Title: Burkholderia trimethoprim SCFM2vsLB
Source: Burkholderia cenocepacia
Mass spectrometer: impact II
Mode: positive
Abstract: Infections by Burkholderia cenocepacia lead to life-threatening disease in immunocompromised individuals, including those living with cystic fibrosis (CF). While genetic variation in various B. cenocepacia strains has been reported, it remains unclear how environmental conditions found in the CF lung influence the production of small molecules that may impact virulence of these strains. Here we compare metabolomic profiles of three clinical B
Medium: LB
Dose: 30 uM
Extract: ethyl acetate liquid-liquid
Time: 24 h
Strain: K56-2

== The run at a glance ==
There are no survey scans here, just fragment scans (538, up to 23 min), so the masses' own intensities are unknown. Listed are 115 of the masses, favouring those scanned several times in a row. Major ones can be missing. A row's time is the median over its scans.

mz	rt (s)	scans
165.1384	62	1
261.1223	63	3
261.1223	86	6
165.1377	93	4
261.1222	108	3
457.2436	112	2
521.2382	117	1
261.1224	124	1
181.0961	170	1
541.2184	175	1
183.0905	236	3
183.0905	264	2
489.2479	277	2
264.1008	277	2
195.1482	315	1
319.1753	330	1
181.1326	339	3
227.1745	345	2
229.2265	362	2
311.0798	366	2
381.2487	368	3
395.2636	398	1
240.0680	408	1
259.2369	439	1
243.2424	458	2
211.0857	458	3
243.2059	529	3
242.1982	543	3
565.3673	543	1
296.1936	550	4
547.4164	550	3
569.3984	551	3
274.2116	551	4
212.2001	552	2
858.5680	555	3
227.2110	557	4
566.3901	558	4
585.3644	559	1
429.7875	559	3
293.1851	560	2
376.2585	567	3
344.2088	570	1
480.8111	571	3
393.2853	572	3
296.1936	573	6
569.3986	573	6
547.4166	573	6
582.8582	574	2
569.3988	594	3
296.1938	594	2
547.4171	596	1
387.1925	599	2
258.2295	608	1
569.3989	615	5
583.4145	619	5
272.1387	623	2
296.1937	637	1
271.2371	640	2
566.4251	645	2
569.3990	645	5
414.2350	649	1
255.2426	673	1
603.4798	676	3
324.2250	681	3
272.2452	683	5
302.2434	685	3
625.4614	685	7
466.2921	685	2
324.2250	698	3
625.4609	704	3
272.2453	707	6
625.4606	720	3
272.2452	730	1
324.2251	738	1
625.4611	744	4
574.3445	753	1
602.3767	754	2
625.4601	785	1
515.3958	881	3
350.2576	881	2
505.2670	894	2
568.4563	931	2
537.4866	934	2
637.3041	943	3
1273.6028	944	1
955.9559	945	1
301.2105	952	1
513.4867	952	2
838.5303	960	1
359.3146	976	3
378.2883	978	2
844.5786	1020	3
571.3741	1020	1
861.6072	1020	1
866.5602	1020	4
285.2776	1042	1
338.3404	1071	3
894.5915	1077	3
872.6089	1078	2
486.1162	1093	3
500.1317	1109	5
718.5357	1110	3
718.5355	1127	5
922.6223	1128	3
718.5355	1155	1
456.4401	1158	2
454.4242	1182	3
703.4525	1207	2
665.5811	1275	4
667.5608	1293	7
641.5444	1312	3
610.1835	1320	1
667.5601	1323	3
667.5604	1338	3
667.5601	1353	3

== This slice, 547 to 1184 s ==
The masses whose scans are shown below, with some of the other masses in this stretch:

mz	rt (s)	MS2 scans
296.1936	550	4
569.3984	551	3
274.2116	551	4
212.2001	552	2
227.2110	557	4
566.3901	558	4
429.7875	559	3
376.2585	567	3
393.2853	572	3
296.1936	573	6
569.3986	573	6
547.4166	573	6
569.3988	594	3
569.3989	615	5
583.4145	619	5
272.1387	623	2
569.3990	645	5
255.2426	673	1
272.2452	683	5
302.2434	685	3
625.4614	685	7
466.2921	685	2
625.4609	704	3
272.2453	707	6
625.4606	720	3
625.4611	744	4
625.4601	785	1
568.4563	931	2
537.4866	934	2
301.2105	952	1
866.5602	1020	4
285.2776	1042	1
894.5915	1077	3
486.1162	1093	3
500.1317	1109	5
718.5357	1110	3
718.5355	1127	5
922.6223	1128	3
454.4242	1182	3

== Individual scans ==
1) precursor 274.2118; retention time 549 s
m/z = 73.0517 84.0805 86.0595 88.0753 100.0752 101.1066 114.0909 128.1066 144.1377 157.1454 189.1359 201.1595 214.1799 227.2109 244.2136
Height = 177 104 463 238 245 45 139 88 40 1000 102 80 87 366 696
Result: Putatively Fragin (C13H27N3O3, [M+H]+): O=C(CCCCCCC)NCC(C(C)C)[N+]([O-])=NO Stereochemistry is not determined. (Organic nitrogen compounds > Organonitrogen compounds).
Peak formulas, by exact mass: m/z 214.1799 C12H24NO2+ (loss of CH4N2O); m/z 201.1595 C10H21N2O2+ (loss of C3H7NO); m/z 144.1377 C8H18NO+ (*NC(=O)CCCCCCC); m/z 128.1066 C7H14NO+ (loss of C6H14N2O2); m/z 114.0909 C6H12NO+ (loss of C7H16N2O2); m/z 101.1066 C5H13N2+ (loss of C8H15NO3); m/z 100.0752 C5H10NO+ (loss of C8H18N2O2); m/z 88.0753 C4H10NO+ (loss of C9H18N2O2); m/z 86.0595 C4H8NO+ (loss of C9H20N2O2); m/z 84.0805 C5H10N+ (loss of C8H18N2O3)

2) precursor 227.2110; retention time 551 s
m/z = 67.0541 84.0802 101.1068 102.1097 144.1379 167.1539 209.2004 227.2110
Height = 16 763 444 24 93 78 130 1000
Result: The ion is C13H27N2O+. (p = 1.00).
Peak formulas, by exact mass: m/z 227.2110 precursor; m/z 209.2004 C13H25N2+ (loss of H2O); m/z 167.1539 C10H19N2+ (loss of C3H8O); m/z 144.1379 C8H18NO+ (loss of C5H9N); m/z 101.1068 C5H13N2+ (loss of C8H14O); m/z 84.0802 C5H10N+ (loss of C8H17NO)

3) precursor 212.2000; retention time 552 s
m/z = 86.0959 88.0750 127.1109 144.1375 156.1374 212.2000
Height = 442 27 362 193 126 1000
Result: Likely formula C13H25NO ([M+H]+, ion C13H26NO+). (p = 0.94).
Chance of each structure for C13H25NO [M+H]+: 0.12 C=CCCCNC(=O)CCCCCCC (in silico); 0.04 1-(2-methylpyrrolidin-1-yl)octan-1-one, CCCCCCCC(=O)N1CCCC1C; 0.84 something else
Peak formulas, by exact mass: m/z 212.2000 precursor; m/z 156.1374 C9H18NO+ (loss of C4H8); m/z 144.1375 C8H18NO+ (loss of C5H8); m/z 127.1109 C8H15O+ (loss of C5H11N); m/z 88.0750 C4H10NO+ (loss of C9H16); m/z 86.0959 C5H12N+ (loss of C8H14O)

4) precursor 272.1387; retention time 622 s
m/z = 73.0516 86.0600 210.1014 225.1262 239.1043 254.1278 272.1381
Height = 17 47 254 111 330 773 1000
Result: Likely formula C15H17N3O2 ([M+H]+, ion C15H18N3O2+). (p = 0.94).
Peak formulas, by exact mass: m/z 272.1381 precursor; m/z 254.1278 C15H16N3O+ (loss of H2O); m/z 210.1014 C13H12N3+ (loss of C2H6O2); m/z 86.0600 C4H8NO+ (loss of C11H10N2O)

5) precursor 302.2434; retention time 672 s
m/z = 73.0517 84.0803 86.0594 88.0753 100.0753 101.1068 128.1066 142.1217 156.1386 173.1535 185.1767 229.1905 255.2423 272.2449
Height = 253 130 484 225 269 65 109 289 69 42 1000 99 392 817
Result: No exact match. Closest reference: Fragin, CCCCCCCC(=O)NCC(C(C)C)[N+]([O-])=NO ([M+H]+ 274.2125), shifted by +28.0313 (+C2H4). 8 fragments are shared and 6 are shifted. Ion C15H32N3O3+, neutral C15H31N3O3. Likely change: C2H4 more (chain two carbons longer, or two methyls). The scaffold is a hypothesis.
Peak formulas, by exact mass: m/z 229.1905 C12H25N2O2+ (loss of C3H7NO); m/z 173.1535 C10H21O2+ (loss of C5H11N3O); m/z 156.1386 C9H18NO+ (loss of C6H14N2O2); m/z 142.1217 C8H16NO+ (loss of C7H16N2O2); m/z 128.1066 C7H14NO+ (loss of C8H18N2O2); m/z 101.1068 C5H13N2+; m/z 100.0753 C5H10NO+; m/z 88.0753 C4H10NO+; m/z 86.0594 C4H8NO+; m/z 84.0803 C5H10N+

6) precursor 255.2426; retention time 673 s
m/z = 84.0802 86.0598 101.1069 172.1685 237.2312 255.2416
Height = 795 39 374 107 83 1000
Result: The ion is C15H31N2O+. (p = 0.99).
Peak formulas, by exact mass: m/z 255.2416 precursor; m/z 237.2312 C15H29N2+ (loss of H2O); m/z 172.1685 C10H22NO+ (loss of C5H9N); m/z 101.1069 C5H13N2+ (loss of C10H18O); m/z 86.0598 C4H8NO+ (loss of C11H23N); m/z 84.0802 C5H10N+ (loss of C10H21NO)

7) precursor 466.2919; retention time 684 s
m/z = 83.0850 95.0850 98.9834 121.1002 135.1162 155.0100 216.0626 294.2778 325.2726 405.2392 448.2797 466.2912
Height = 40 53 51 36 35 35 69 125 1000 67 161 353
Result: [M+H]+ of LPE 17:1, C22H44NO7P (rule-based lipid annotation).
Peak formulas, by exact mass: m/z 466.2912 precursor; m/z 448.2797 C22H43NO6P+ (loss of H2O); m/z 405.2392 C20H38O6P+ (loss of C2H7NO); m/z 325.2726 C20H37O3+ (loss of C2H8NO4P); m/z 294.2778 C19H36NO+ (loss of C3H9O6P); m/z 98.9834 H4O4P+; m/z 95.0850 C7H11+; m/z 83.0850 C6H11+

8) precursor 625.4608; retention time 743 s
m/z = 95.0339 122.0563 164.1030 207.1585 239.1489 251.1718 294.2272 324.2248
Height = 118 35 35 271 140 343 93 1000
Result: Ion formula probably C30H62N6NaO6+. (p = 0.80)

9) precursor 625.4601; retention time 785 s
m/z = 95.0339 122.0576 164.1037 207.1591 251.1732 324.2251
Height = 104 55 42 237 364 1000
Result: Ion formula probably C30H62N6NaO6+. (p = 0.80).
Peak formulas, by exact mass: m/z 122.0576 C5H9NNaO+

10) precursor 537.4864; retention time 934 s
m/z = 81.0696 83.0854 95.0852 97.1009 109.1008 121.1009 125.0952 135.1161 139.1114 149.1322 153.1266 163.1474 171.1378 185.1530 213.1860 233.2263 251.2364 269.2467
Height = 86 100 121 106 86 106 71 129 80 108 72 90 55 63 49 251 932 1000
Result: The ion is C34H65O4+. (p = 1.00). Likely class: Fatty Acyls.
Peak formulas, by exact mass: m/z 269.2467 C17H33O2+; m/z 251.2364 C17H31O+; m/z 233.2263 C17H29+; m/z 213.1860 C13H25O2+; m/z 185.1530 C11H21O2+; m/z 171.1378 C10H19O2+; m/z 163.1474 C12H19+; m/z 153.1266 C10H17O+; m/z 149.1322 C11H17+; m/z 139.1114 C9H15O+; m/z 135.1161 C10H15+; m/z 125.0952 C8H13O+; m/z 121.1009 C9H13+; m/z 109.1008 C8H13+; m/z 97.1009 C7H13+; m/z 95.0852 C7H11+; m/z 83.0854 C6H11+; m/z 81.0696 C6H9+

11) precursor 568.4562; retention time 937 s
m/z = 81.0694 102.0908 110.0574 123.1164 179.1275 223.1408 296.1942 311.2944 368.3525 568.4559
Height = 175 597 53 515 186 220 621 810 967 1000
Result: Likely formula C33H61NO6 ([M+H]+, ion C33H62NO6+). (p = 0.94). Likely class: Fatty Acyls.
Chance of each structure for C33H61NO6 [M+H]+: 0.22 CCCCCCCCCCCCCCCCCC(=O)OCCN1C(C)(C)CC(OC(=O)CCC(=O)O)CC1(C)C (in silico); 0.78 something else
Peak formulas, by exact mass: m/z 568.4559 precursor; m/z 368.3525 C23H46NO2+; m/z 311.2944 C20H39O2+; m/z 179.1275 C8H19O4+; m/z 123.1164 C9H15+; m/z 102.0908 C5H12NO+; m/z 81.0694 C6H9+

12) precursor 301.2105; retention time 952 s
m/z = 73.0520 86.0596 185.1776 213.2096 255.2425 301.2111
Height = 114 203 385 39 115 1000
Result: By mass alone: 86.0596 C4H8NO+. Tentative formulas, best first: C15H29N2O4+, score 0.33. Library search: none.

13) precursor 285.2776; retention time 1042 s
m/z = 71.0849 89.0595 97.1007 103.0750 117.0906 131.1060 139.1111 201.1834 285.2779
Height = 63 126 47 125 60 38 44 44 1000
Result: Likely formula C18H36O2 ([M+H]+, ion C18H37O2+). (p = 0.97). Likely class: Fatty Acyls.
Peak formulas, by exact mass: m/z 285.2779 precursor; m/z 201.1834 C12H25O2+ (loss of C6H12); m/z 139.1111 C9H15O+; m/z 131.1060 C7H15O2+ (loss of C11H22); m/z 117.0906 C6H13O2+ (loss of C12H24); m/z 103.0750 C5H11O2+ (loss of C13H26); m/z 97.1007 C7H13+ (loss of C11H24O2); m/z 71.0849 C5H11+

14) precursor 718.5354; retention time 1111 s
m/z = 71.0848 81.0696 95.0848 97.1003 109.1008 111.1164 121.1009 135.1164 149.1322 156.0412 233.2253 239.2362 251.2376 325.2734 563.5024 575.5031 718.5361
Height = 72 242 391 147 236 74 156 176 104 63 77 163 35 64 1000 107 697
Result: The ion is C39H77NO8P+. (p = 0.96). Likely class: Glycerophospholipids.
Peak formulas, by exact mass: m/z 718.5361 precursor; m/z 575.5031 C37H67O4+; m/z 563.5024 C36H67O4+ (loss of C3H10NO4P); m/z 325.2734 C20H37O3+; m/z 239.2362 C16H31O+; m/z 233.2253 C17H29+; m/z 156.0412 C3H11NO4P+; m/z 149.1322 C11H17+; m/z 135.1164 C10H15+; m/z 121.1009 C9H13+; m/z 111.1164 C8H15+; m/z 109.1008 C8H13+; m/z 97.1003 C7H13+; m/z 95.0848 C7H11+; m/z 81.0696 C6H9+; m/z 71.0848 C5H11+

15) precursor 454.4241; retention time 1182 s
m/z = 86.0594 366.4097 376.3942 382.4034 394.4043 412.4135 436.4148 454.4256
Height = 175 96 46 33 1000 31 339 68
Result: Likely formula C28H55NO3 ([M+H]+, ion C28H56NO3+). (p = 0.87).
Chance of each structure for C28H55NO3 [M+H]+: 0.12 CCCCCCCCCCCCCCCCCCCCCCCC(=O)C(CO)NC(C)=O (in silico); 0.88 something else
Peak formulas, by exact mass: m/z 454.4256 precursor; m/z 436.4148 C28H54NO2+ (loss of H2O); m/z 394.4043 C26H52NO+ (loss of C2H4O2); m/z 376.3942 C26H50N+ (loss of C2H6O3); m/z 366.4097 C25H52N+ (loss of C3H4O3); m/z 86.0594 C4H8NO+

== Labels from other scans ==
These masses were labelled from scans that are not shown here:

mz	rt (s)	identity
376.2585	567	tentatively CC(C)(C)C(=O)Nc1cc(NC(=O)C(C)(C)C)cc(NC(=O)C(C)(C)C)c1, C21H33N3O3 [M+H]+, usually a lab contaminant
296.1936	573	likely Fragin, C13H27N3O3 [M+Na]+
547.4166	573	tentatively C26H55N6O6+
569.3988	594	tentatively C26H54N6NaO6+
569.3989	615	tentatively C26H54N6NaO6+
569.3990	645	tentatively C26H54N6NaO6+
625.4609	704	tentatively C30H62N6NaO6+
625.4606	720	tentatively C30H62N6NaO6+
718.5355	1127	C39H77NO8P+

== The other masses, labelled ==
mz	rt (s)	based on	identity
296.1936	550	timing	probably [M+Na]+ of the molecule that gives 274.2116 (putatively Fragin)
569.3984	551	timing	probably [2M+Na]+ of the molecule that gives 274.2116 (putatively Fragin)
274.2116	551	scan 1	putatively Fragin, C13H27N3O3 [M+H]+
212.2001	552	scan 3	probably C13H25NO [M+H]+
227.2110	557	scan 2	C13H27N2O+
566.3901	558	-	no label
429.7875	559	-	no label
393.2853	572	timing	probably [M+NH4]+ of the molecule that gives 376.2585 (C21H33N3O3), usually a lab contaminant
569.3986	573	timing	probably [2M+Na]+ of the molecule that gives 296.1936 (likely Fragin)
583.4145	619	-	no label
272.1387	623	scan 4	probably C15H17N3O2 [M+H]+
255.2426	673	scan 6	C15H31N2O+
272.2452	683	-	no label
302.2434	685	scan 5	probably C15H31N3O3 [M+H]+
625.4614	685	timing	probably [2M+Na]+ of the molecule that gives 302.2434 (C15H31N3O3)
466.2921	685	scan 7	LPE 17:1, C22H44NO7P [M+H]+
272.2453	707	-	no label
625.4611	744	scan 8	tentatively C30H62N6NaO6+
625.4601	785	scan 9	tentatively C30H62N6NaO6+
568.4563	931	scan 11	probably C33H61NO6 [M+H]+
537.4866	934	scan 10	C34H65O4+
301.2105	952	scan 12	no label
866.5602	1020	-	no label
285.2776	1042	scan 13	probably C18H36O2 [M+H]+
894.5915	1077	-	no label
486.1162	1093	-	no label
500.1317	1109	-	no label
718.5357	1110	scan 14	C39H77NO8P+
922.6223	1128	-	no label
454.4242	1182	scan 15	probably C28H55NO3 [M+H]+

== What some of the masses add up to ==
- At 551 s, 3 masses probably come from one molecule, putatively Fragin (C13H27N3O3): 274.2116 [M+H]+, 296.1936 [M+Na]+ and 569.3984 [2M+Na]+.
- At 567 s, 2 masses probably come from one molecule, tentatively CC(C)(C)C(=O)Nc1cc(NC(=O)C(C)(C)C)cc(NC(=O)C(C)(C)C)c1 (C21H33N3O3), usually a lab contaminant: 376.2585 [M+H]+ and 393.2853 [M+NH4]+.
- At 573 s, 2 masses probably come from one molecule, likely Fragin (C13H27N3O3): 296.1936 [M+Na]+ and 569.3986 [2M+Na]+.
- At 685 s, 2 masses probably come from one molecule, C15H31N3O3: 302.2434 [M+H]+ and 625.4614 [2M+Na]+.